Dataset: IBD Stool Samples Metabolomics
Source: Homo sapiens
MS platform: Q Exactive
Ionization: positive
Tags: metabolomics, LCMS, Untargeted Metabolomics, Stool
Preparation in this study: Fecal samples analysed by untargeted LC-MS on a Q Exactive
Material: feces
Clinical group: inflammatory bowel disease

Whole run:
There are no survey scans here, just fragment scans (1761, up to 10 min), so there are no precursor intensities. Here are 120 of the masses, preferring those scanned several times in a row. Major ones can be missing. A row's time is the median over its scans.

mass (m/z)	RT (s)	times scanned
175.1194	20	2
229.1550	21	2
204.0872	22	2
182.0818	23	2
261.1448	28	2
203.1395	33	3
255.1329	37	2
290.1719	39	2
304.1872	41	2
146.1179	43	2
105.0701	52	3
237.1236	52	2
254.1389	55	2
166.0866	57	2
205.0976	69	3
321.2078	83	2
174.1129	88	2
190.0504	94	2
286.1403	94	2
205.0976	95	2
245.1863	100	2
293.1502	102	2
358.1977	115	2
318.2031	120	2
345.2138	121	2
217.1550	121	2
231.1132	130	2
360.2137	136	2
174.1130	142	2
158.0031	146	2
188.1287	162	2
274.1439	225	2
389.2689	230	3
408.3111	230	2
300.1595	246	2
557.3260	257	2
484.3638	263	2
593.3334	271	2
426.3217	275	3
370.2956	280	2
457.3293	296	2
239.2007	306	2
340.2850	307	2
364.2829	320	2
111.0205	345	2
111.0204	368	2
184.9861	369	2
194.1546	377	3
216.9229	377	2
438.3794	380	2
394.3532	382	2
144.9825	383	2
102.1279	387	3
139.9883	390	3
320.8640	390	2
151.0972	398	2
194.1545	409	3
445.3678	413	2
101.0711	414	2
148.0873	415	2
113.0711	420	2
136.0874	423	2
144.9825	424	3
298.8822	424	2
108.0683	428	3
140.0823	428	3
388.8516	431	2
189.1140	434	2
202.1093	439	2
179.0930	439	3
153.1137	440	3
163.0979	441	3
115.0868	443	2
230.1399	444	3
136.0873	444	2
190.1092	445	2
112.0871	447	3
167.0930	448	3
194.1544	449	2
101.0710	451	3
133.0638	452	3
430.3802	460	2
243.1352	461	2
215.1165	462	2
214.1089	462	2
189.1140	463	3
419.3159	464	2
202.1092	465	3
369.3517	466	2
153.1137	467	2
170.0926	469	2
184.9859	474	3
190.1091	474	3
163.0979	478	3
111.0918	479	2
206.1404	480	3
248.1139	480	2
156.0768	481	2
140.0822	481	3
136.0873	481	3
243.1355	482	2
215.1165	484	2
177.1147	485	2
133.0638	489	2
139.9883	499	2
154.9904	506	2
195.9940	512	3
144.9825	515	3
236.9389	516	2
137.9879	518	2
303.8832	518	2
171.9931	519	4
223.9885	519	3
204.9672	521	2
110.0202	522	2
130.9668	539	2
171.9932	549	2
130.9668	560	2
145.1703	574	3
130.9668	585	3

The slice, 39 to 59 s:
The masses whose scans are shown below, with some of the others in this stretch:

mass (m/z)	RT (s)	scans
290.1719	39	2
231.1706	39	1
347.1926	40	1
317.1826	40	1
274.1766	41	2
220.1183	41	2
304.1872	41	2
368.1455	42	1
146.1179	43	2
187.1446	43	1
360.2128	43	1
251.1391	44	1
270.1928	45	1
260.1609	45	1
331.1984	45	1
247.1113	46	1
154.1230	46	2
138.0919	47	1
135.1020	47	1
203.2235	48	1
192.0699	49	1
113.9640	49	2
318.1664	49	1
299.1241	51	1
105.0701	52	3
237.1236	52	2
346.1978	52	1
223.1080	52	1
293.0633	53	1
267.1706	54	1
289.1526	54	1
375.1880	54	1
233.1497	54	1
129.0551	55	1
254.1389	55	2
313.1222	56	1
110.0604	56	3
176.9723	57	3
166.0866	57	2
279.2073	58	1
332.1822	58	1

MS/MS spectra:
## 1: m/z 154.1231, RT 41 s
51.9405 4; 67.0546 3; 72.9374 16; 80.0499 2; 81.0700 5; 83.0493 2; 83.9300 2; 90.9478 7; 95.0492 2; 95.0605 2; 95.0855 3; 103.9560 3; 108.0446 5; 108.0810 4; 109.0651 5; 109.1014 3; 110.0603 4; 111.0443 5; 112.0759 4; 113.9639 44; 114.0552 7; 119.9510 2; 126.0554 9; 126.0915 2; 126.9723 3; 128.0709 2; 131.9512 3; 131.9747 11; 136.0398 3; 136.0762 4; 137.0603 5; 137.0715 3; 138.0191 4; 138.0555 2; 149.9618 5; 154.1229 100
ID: Ion formula probably C9H16NO+. This scan alone may not settle the call.

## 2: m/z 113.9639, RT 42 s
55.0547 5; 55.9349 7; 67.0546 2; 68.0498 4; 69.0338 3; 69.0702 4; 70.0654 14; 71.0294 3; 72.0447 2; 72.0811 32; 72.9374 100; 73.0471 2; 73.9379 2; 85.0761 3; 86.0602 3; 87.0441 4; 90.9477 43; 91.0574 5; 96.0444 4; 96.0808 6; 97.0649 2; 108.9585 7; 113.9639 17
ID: Likely iron adduct ion: FeC2H4NO+.

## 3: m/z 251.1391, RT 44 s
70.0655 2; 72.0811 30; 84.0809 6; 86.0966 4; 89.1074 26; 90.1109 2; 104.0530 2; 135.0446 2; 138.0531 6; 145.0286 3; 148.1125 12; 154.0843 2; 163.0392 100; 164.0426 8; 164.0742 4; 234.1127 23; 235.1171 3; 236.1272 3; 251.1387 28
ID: [M+H]+ of C13H18N2O3. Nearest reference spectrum Caffeoyl putrescin, C(=CC(=O)NCCCCN)c1ccc(O)c(O)c1; the fit is partial, so an isomer is as likely. (Phenylpropanoids and polyketides > Cinnamic acids and derivatives).
Annotated peaks:
  251.1387 = precursor
  234.1127 = C13H16NO3+ loss of NH3
  163.0392 = C9H7O3+ loss of C4H12N2
  135.0446 = C8H7O2+ loss of C5H12N2O
  89.1074 = C4H13N2+ loss of C9H6O3
  72.0811 = C4H10N+ loss of C9H9NO3
  70.0655 = C4H8N+ loss of C9H11NO3

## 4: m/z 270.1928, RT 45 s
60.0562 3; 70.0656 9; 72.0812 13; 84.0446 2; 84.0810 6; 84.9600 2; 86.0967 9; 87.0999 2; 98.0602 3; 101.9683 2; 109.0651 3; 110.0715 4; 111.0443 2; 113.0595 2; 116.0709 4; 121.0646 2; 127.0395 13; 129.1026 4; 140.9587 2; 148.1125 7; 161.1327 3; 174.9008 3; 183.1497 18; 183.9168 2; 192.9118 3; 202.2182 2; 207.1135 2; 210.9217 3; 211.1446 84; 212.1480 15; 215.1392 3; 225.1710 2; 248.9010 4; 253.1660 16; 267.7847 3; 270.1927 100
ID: Ion C12H24N5O2+, likely [M+H]+ of C12H23N5O2; structure open. Class: Carboxylic acids and derivatives.
Chance of each structure for C12H23N5O2 [M+H]+:
  cyclo(L-Leu-Arg), CC(C)CC1NC(=O)C(CCCNC(=N)N)NC1=O, p=0.48
  CCC(C)C1NC(=O)C(CCCNC(=N)N)NC1=O (in silico), p=0.05
  something else, p=0.47
Annotated peaks:
  270.1927 = precursor
  253.1660 = C12H21N4O2+ loss of NH3
  211.1446 = C11H19N2O2+ loss of CH5N3
  183.1497 = C10H19N2O+ loss of C2H5N3O
  148.1125 = C10H14N+ loss of C2H10N4O2
  129.1026 = C6H13N2O+ loss of C6H11N3O
  116.0709 = C5H10NO2+ loss of C7H14N4
  110.0715 = C5H8N3+ loss of C7H16N2O2
  86.0967 = C5H12N+ loss of C7H12N4O2
  84.0810 = C5H10N+ loss of C7H14N4O2
  72.0812 = C4H10N+ loss of C8H14N4O2
  70.0656 = C4H8N+

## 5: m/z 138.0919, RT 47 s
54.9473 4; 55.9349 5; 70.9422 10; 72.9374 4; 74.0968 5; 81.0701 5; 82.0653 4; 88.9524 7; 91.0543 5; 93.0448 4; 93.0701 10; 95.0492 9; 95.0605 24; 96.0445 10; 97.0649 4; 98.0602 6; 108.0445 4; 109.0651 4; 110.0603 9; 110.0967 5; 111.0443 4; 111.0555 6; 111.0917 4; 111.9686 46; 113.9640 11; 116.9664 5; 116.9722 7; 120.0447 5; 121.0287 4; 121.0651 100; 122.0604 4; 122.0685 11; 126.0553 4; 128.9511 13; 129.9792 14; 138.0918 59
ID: [M+H]+ of C8H11NO, probably Tyramine, NCCc1ccc(O)cc1.

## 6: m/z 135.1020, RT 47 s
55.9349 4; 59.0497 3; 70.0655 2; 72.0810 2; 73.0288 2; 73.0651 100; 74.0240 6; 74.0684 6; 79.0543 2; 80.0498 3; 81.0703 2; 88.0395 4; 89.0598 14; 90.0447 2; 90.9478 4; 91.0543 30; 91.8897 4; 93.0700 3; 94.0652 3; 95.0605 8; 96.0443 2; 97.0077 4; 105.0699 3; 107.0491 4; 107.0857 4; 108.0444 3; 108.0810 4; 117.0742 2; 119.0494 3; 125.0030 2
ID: [M+H]+ of C6H14O3, probably 2-(2-Ethoxyethoxy)ethanol, CCOCCOCCO. Class: Organooxygen compounds.
Chance of each structure for C6H14O3 [M+H]+:
  2-(2-Ethoxyethoxy)ethanol, CCOCCOCCO, p=0.79
  something else, p=0.21
Annotated peaks:
  89.0598 = C4H9O2+ loss of C2H6O
  73.0651 = C4H9O+ loss of C2H6O2

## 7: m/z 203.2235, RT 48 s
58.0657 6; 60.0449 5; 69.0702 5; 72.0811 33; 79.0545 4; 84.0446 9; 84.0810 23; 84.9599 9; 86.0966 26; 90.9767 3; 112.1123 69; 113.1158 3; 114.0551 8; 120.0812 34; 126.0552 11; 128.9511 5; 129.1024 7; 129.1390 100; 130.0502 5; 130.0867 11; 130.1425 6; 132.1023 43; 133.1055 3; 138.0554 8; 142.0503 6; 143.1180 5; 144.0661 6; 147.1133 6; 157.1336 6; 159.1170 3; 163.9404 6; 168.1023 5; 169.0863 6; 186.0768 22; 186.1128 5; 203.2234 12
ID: [M+H]+ of C10H26N4, probably Spermine, NCCCNCCCCNCCCN.

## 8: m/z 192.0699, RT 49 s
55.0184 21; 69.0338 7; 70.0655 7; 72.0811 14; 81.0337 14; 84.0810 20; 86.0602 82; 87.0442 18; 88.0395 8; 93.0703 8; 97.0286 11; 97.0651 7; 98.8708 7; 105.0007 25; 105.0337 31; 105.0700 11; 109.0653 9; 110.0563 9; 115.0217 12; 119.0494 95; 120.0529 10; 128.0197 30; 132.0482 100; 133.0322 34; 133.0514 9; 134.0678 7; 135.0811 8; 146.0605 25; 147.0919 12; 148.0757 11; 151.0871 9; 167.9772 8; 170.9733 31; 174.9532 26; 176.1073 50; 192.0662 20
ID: Tentatively 3-(2-acetamidoethylsulfanyl)propanoic acid, CC(=O)NCCSCCC(=O)O (C7H13NO3S, [M+H]+).
Chance of each structure for C7H13NO3S [M+H]+:
  3-(2-acetamidoethylsulfanyl)propanoic acid, CC(=O)NCCSCCC(=O)O, p=0.62
  something else, p=0.38
Annotated peaks:
  133.0322 = C5H9O2S+ loss of C2H5NO
  132.0482 = C5H10NOS+ loss of C2H4O2
  115.0217 = C5H7OS+ loss of C2H7NO2
  109.0653 = C7H9O+
  105.0337 = C7H5O+
  105.0007 = C3H5O2S+ loss of C4H9NO
  97.0651 = C6H9O+ loss of CH5NO2S
  97.0286 = C5H5O2+
  93.0703 = C7H9+
  88.0395 = C3H6NO2+ loss of C4H8OS
  87.0442 = C4H7O2+ loss of C3H7NOS
  86.0602 = C4H8NO+ loss of C3H6O2S
  84.0810 = C5H10N+ loss of C2H4O3S
  81.0337 = C5H5O+
  72.0811 = C4H10N+ loss of C3H4O3S
  70.0655 = C4H8N+ loss of C3H6O3S
  69.0338 = C4H5O+ loss of C3H9NO2S
  55.0184 = C3H3O+ loss of C4H11NO2S

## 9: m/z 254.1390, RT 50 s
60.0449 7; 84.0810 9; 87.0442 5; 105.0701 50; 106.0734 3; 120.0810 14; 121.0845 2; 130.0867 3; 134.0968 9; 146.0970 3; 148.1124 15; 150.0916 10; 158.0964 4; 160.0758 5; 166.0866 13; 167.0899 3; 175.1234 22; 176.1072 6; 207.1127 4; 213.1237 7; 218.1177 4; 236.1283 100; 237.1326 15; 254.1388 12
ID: Ion C13H20NO4+, likely [M+H]+ of C13H19NO4; structure open.
Annotated peaks:
  254.1388 = precursor
  236.1283 = C13H18NO3+ loss of H2O
  176.1072 = C11H14NO+ loss of C2H6O3
  166.0866 = C9H12NO2+ loss of C4H8O2
  160.0758 = C10H10NO+
  150.0916 = C9H12NO+ loss of C4H8O3
  148.1124 = C10H14N+ loss of C3H6O4
  134.0968 = C9H12N+ loss of C4H8O4
  120.0810 = C8H10N+ loss of C5H10O4
  105.0701 = C8H9+ loss of C5H11NO4
  87.0442 = C4H7O2+ loss of C9H13NO2
  84.0810 = C5H10N+ loss of C8H10O4
  60.0449 = C2H6NO+ loss of C11H14O3

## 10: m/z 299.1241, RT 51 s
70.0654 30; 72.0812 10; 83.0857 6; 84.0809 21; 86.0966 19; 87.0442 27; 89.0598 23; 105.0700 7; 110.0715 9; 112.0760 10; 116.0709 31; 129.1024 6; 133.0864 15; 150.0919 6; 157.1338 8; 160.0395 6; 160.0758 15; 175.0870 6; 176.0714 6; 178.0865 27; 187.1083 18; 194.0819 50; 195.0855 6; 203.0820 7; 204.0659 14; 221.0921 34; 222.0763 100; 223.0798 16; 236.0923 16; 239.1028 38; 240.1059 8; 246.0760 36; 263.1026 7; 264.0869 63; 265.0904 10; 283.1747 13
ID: Ion formula probably C13H19N2O6+.
Chance of each structure for C13H15NO6 [M+NH4]+:
  O=C(O)CCc1cc(O)c2n(c1=O)C(C(=O)O)CCC2, p=0.16
  something else, p=0.84
Annotated peaks:
  264.0869 = C13H14NO5+ loss of H2O + NH3
  263.1026 = C13H15N2O4+ loss of 2 H2O
  246.0760 = C13H12NO4+ loss of 2 H2O + NH3
  239.1028 = C11H15N2O4+ loss of C2H4O2
  236.0923 = C12H14NO4+ loss of CH5NO2
  222.0763 = C11H12NO4+ loss of C2H7NO2
  221.0921 = C11H13N2O3+ loss of C2H6O3
  204.0659 = C11H10NO3+
  203.0820 = C11H11N2O2+
  194.0819 = C10H12NO3+ loss of C3H7NO3
  187.1083 = C8H15N2O3+ loss of C5H4O3
  178.0865 = C10H12NO2+ loss of C3H7NO4
  176.0714 = C10H10NO2+ loss of C3H9NO4
  175.0870 = C10H11N2O+ loss of C3H8O5
  160.0758 = C10H10NO+ loss of C3H9NO5
  160.0395 = C9H6NO2+
  150.0919 = C9H12NO+ loss of C4H7NO5
  133.0864 = C6H13O3+ loss of C7H6N2O3
  129.1024 = C6H13N2O+ loss of C7H6O5
  116.0709 = C5H10NO2+ loss of C8H9NO4
  112.0760 = C6H10NO+ loss of C7H9NO5
  105.0700 = C8H9+ loss of C5H10N2O6
  89.0598 = C4H9O2+
  87.0442 = C4H7O2+
  86.0966 = C5H12N+
  84.0809 = C5H10N+
  83.0857 = C6H11+
  72.0812 = C4H10N+
  70.0654 = C4H8N+

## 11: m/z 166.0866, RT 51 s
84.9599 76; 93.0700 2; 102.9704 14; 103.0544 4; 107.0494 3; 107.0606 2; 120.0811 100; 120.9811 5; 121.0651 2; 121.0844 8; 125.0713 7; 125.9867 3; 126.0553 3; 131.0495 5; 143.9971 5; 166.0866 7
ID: The ion is C9H12NO2+. May be an in-source fragment.
Annotated peaks:
  166.0866 = precursor
  131.0495 = C9H7O+ loss of H2O + NH3
  120.0811 = C8H10N+ loss of CH2O2
  103.0544 = C8H7+ loss of CH5NO2

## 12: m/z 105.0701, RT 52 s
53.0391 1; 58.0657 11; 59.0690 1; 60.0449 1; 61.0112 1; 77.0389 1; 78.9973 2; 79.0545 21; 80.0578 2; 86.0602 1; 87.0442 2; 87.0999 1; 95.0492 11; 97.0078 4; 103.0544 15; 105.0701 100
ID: The ion is C8H9+. This scan alone may not settle the call.

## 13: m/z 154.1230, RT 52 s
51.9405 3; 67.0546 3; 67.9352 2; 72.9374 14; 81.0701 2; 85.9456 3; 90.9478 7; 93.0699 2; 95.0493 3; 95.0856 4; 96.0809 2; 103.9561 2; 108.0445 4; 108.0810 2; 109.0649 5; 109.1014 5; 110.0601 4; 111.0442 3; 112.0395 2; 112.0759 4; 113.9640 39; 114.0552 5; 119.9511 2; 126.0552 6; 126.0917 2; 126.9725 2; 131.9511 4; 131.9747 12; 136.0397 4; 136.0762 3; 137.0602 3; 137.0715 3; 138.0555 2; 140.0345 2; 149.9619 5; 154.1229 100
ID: Ion formula probably C9H16NO+. This scan alone may not settle the call.

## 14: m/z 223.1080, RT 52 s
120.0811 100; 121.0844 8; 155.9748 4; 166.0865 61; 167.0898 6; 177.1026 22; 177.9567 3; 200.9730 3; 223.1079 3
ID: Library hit: Glycyl-L-phenylalanine; C11H14N2O3; [M+H]+; NCC(=O)NC(Cc1ccccc1)C(=O)O. Belongs to Organic acids and derivatives > Carboxylic acids and derivatives.
Annotated peaks:
  223.1079 = precursor
  177.1026 = C10H13N2O+ loss of CH2O2
  166.0865 = C9H12NO2+ loss of C2H3NO
  120.0811 = C8H10N+ phenylalanine immonium

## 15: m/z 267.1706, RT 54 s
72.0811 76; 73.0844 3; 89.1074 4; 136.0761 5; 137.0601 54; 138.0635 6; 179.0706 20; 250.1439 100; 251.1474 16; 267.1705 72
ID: [M+H]+ of C14H22N2O3, probably COc1cc(CCC(=O)NCCCCN)ccc1O. Class: Phenols.
Chance of each structure for C14H22N2O3 [M+H]+:
  COc1cc(CCC(=O)NCCCCN)ccc1O, p=0.76
  something else, p=0.24
Annotated peaks:
  267.1705 = precursor
  250.1439 = C14H20NO3+ loss of NH3
  179.0706 = C10H11O3+ loss of C4H12N2
  137.0601 = C8H9O2+ loss of C6H14N2O
  136.0761 = C8H10NO+ loss of C6H13NO2
  72.0811 = C4H10N+ loss of C10H13NO3

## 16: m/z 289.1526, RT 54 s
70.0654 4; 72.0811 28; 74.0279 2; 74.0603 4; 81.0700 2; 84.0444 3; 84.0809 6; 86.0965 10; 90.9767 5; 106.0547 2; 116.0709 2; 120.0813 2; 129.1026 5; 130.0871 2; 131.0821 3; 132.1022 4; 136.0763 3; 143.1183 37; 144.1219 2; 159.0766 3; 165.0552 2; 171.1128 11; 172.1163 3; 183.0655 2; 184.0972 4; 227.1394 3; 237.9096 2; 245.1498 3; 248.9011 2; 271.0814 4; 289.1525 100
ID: Elutes with scan 15, and together they fit one molecule, C14H22N2O3, as [M+H]+ there and [M+Na]+ here. That would make the ion C14H22N2NaO3+.
Annotated peaks:
  289.1525 = precursor
  227.1394 = C11H19N2O3+ loss of C3H3Na
  184.0972 = C9H14NO3+ loss of C5H8NNa
  171.1128 = C8H15N2O2+ loss of C6H7NaO
  165.0552 = C9H9O3+ loss of C5H13N2Na
  159.0766 = C6H11N2O3+ loss of C8H11Na
  143.1183 = C7H15N2O+ loss of C7H7NaO2
  136.0763 = C8H10NO+ loss of C6H12NNaO2
  132.1022 = C6H14NO2+ loss of C8H8NNaO
  131.0821 = C5H11N2O2+ loss of C9H11NaO
  130.0871 = C6H12NO2+ loss of C8H10NNaO
  129.1026 = C6H13N2O+ loss of C8H9NaO2
  120.0813 = C8H10N+ loss of C6H12NNaO3
  116.0709 = C5H10NO2+ loss of C9H12NNaO
  86.0965 = C5H12N+
  84.0809 = C5H10N+
  84.0444 = C4H6NO+
  81.0700 = C6H9+
  74.0603 = C3H8NO+
  72.0811 = C4H10N+
  70.0654 = C4H8N+

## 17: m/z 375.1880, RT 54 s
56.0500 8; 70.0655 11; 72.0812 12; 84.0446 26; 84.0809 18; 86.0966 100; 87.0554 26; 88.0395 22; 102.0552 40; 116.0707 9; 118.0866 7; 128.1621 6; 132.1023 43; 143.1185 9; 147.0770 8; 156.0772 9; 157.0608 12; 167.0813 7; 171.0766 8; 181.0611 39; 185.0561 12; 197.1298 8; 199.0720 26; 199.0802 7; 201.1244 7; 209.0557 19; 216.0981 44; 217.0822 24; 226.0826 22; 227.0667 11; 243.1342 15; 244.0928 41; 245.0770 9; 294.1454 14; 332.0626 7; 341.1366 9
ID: Ion C15H27N4O7+, likely [M+H]+ of C15H26N4O7; structure open.
Chance of each structure for C15H26N4O7 [M+H]+:
  Asn-Glu-Ile, CCC(C)C(NC(=O)C(CCC(=O)O)NC(=O)C(N)CC(N)=O)C(=O)O, p=0.09
  Asn-Glu-Leu, CC(C)CC(NC(=O)C(CCC(=O)O)NC(=O)C(N)CC(N)=O)C(=O)O, p=0.06
  something else, p=0.85
Annotated peaks:
  294.1454 = C14H20N3O4+
  245.0770 = C9H13N2O6+ loss of C6H14N2O
  244.0928 = C9H14N3O5+ loss of C6H13NO2
  243.1342 = C11H19N2O4+ loss of C4H8N2O3
  227.0667 = C9H11N2O5+ loss of C6H16N2O2
  226.0826 = C9H12N3O4+ loss of C6H15NO3
  217.0822 = C8H13N2O5+ loss of C7H14N2O2
  216.0981 = C8H14N3O4+ loss of C7H13NO3
  201.1244 = C9H17N2O3+ loss of C6H10N2O4
  199.0720 = C8H11N2O4+ loss of C7H16N2O3
  197.1298 = C10H17N2O2+ loss of C5H10N2O5
  185.0561 = C7H9N2O4+ loss of C8H18N2O3
  181.0611 = C8H9N2O3+ loss of C7H18N2O4
  171.0766 = C7H11N2O3+
  167.0813 = C8H11N2O2+
  157.0608 = C6H9N2O3+
  156.0772 = C6H10N3O2+
  147.0770 = C5H11N2O3+
  143.1185 = C7H15N2O+
  132.1023 = C6H14NO2+
  118.0866 = C5H12NO2+
  116.0707 = C5H10NO2+
  102.0552 = C4H8NO2+
  88.0395 = C3H6NO2+
  87.0554 = C3H7N2O+
  86.0966 = C5H12N+
  84.0809 = C5H10N+
  84.0446 = C4H6NO+
  72.0812 = C4H10N+
  70.0655 = C4H8N+
  56.0500 = C3H6N+

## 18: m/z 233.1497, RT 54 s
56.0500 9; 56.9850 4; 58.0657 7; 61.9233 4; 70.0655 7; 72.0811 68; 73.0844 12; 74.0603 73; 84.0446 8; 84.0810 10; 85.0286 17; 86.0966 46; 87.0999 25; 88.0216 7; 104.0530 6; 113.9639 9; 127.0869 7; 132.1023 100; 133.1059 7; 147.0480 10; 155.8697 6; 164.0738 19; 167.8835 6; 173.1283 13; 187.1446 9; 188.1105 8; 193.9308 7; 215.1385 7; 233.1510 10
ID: The ion is C10H21N2O4+. Class: Carboxylic acids and derivatives. May be an in-source fragment.
Annotated peaks:
  233.1510 = precursor
  215.1385 = C10H19N2O3+ loss of H2O
  187.1446 = C9H19N2O2+ loss of CH2O2
  173.1283 = C8H17N2O2+ loss of C2H4O2
  132.1023 = C6H14NO2+ loss of C4H7NO2
  127.0869 = C6H11N2O+ loss of C4H10O3
  86.0966 = C5H12N+ loss of C5H9NO4
  85.0286 = C4H5O2+ loss of C6H16N2O2
  84.0810 = C5H10N+ loss of C5H11NO4
  84.0446 = C4H6NO+ loss of C6H15NO3
  74.0603 = C3H8NO+ loss of C7H13NO3
  72.0811 = C4H10N+ loss of C6H11NO4
  70.0655 = C4H8N+ loss of C6H13NO4
  58.0657 = C3H8N+ loss of C7H13NO4
  56.0500 = C3H6N+ loss of C7H15NO4

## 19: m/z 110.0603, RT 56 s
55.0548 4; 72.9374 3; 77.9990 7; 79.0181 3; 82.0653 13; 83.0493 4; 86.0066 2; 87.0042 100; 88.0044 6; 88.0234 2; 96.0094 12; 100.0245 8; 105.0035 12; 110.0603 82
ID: The ion is C6H8NO+. This scan alone may not settle the call. Much of the strong signal is not assigned to this ion.

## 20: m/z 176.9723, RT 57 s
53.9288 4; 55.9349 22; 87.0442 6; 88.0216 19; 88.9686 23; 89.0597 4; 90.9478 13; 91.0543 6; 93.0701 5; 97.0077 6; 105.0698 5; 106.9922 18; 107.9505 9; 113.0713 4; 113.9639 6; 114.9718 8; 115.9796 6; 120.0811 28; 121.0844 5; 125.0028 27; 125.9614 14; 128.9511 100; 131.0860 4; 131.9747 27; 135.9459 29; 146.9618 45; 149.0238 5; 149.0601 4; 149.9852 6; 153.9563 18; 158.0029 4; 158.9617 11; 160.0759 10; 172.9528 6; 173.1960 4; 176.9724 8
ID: Reads as inorganic or metal-containing ion.

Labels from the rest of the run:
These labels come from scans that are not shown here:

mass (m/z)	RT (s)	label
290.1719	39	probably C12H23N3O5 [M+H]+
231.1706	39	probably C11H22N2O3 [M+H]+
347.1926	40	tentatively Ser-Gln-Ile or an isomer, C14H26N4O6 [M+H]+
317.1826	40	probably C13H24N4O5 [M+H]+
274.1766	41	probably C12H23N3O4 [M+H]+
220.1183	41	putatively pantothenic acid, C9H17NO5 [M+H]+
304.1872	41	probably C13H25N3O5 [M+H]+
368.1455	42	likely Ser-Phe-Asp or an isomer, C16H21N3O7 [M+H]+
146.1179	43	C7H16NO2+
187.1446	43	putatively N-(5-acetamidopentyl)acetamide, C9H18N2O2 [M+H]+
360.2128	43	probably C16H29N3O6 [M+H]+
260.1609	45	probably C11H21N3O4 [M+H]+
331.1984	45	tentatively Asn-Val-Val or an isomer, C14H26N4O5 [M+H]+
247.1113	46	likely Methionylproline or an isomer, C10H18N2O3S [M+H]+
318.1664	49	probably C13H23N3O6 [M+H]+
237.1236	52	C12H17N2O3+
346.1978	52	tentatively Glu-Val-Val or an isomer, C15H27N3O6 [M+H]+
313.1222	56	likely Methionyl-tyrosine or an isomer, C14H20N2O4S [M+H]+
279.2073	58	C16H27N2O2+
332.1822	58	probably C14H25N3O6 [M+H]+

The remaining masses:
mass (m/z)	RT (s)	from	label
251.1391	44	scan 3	tentatively Caffeoyl putrescin or an isomer, C13H18N2O3 [M+H]+
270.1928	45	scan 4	probably C12H23N5O2 [M+H]+
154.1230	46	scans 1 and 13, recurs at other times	tentatively C9H16NO+ (perhaps background, or a peak's tail)
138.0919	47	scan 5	likely Tyramine, C8H11NO [M+H]+
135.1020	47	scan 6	likely 2-(2-Ethoxyethoxy)ethanol, C6H14O3 [M+H]+, usually a lab contaminant
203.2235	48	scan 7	likely Spermine, C10H26N4 [M+H]+
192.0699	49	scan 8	tentatively 3-(2-acetamidoethylsulfanyl)propanoic acid, C7H13NO3S [M+H]+
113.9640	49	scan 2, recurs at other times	probably an iron adduct ion (perhaps background, or a peak's tail)
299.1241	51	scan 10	tentatively C13H19N2O6+
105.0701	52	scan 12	probably C8H9+
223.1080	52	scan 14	putatively Glycyl-L-phenylalanine, C11H14N2O3 [M+H]+
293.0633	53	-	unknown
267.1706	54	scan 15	likely COc1cc(CCC(=O)NCCCCN)ccc1O, C14H22N2O3 [M+H]+
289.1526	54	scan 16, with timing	probably [M+Na]+ of the molecule that gives 267.1706 (likely COc1cc(CCC(=O)NCCCCN)ccc1O)
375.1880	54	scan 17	probably C15H26N4O7 [M+H]+
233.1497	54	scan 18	C10H21N2O4+
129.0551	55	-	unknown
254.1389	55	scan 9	probably C13H19NO4 [M+H]+
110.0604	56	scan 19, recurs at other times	probably C6H8NO+ (the spectrum may be mixed) (perhaps background, or a peak's tail)
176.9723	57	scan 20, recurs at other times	probably an inorganic or metal-containing ion (perhaps background, or a peak's tail)
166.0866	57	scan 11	C9H12NO2+

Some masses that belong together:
- At 54 s, 2 masses probably come from one molecule, likely COc1cc(CCC(=O)NCCCCN)ccc1O (C14H22N2O3): 267.1706 [M+H]+ and 289.1526 [M+Na]+.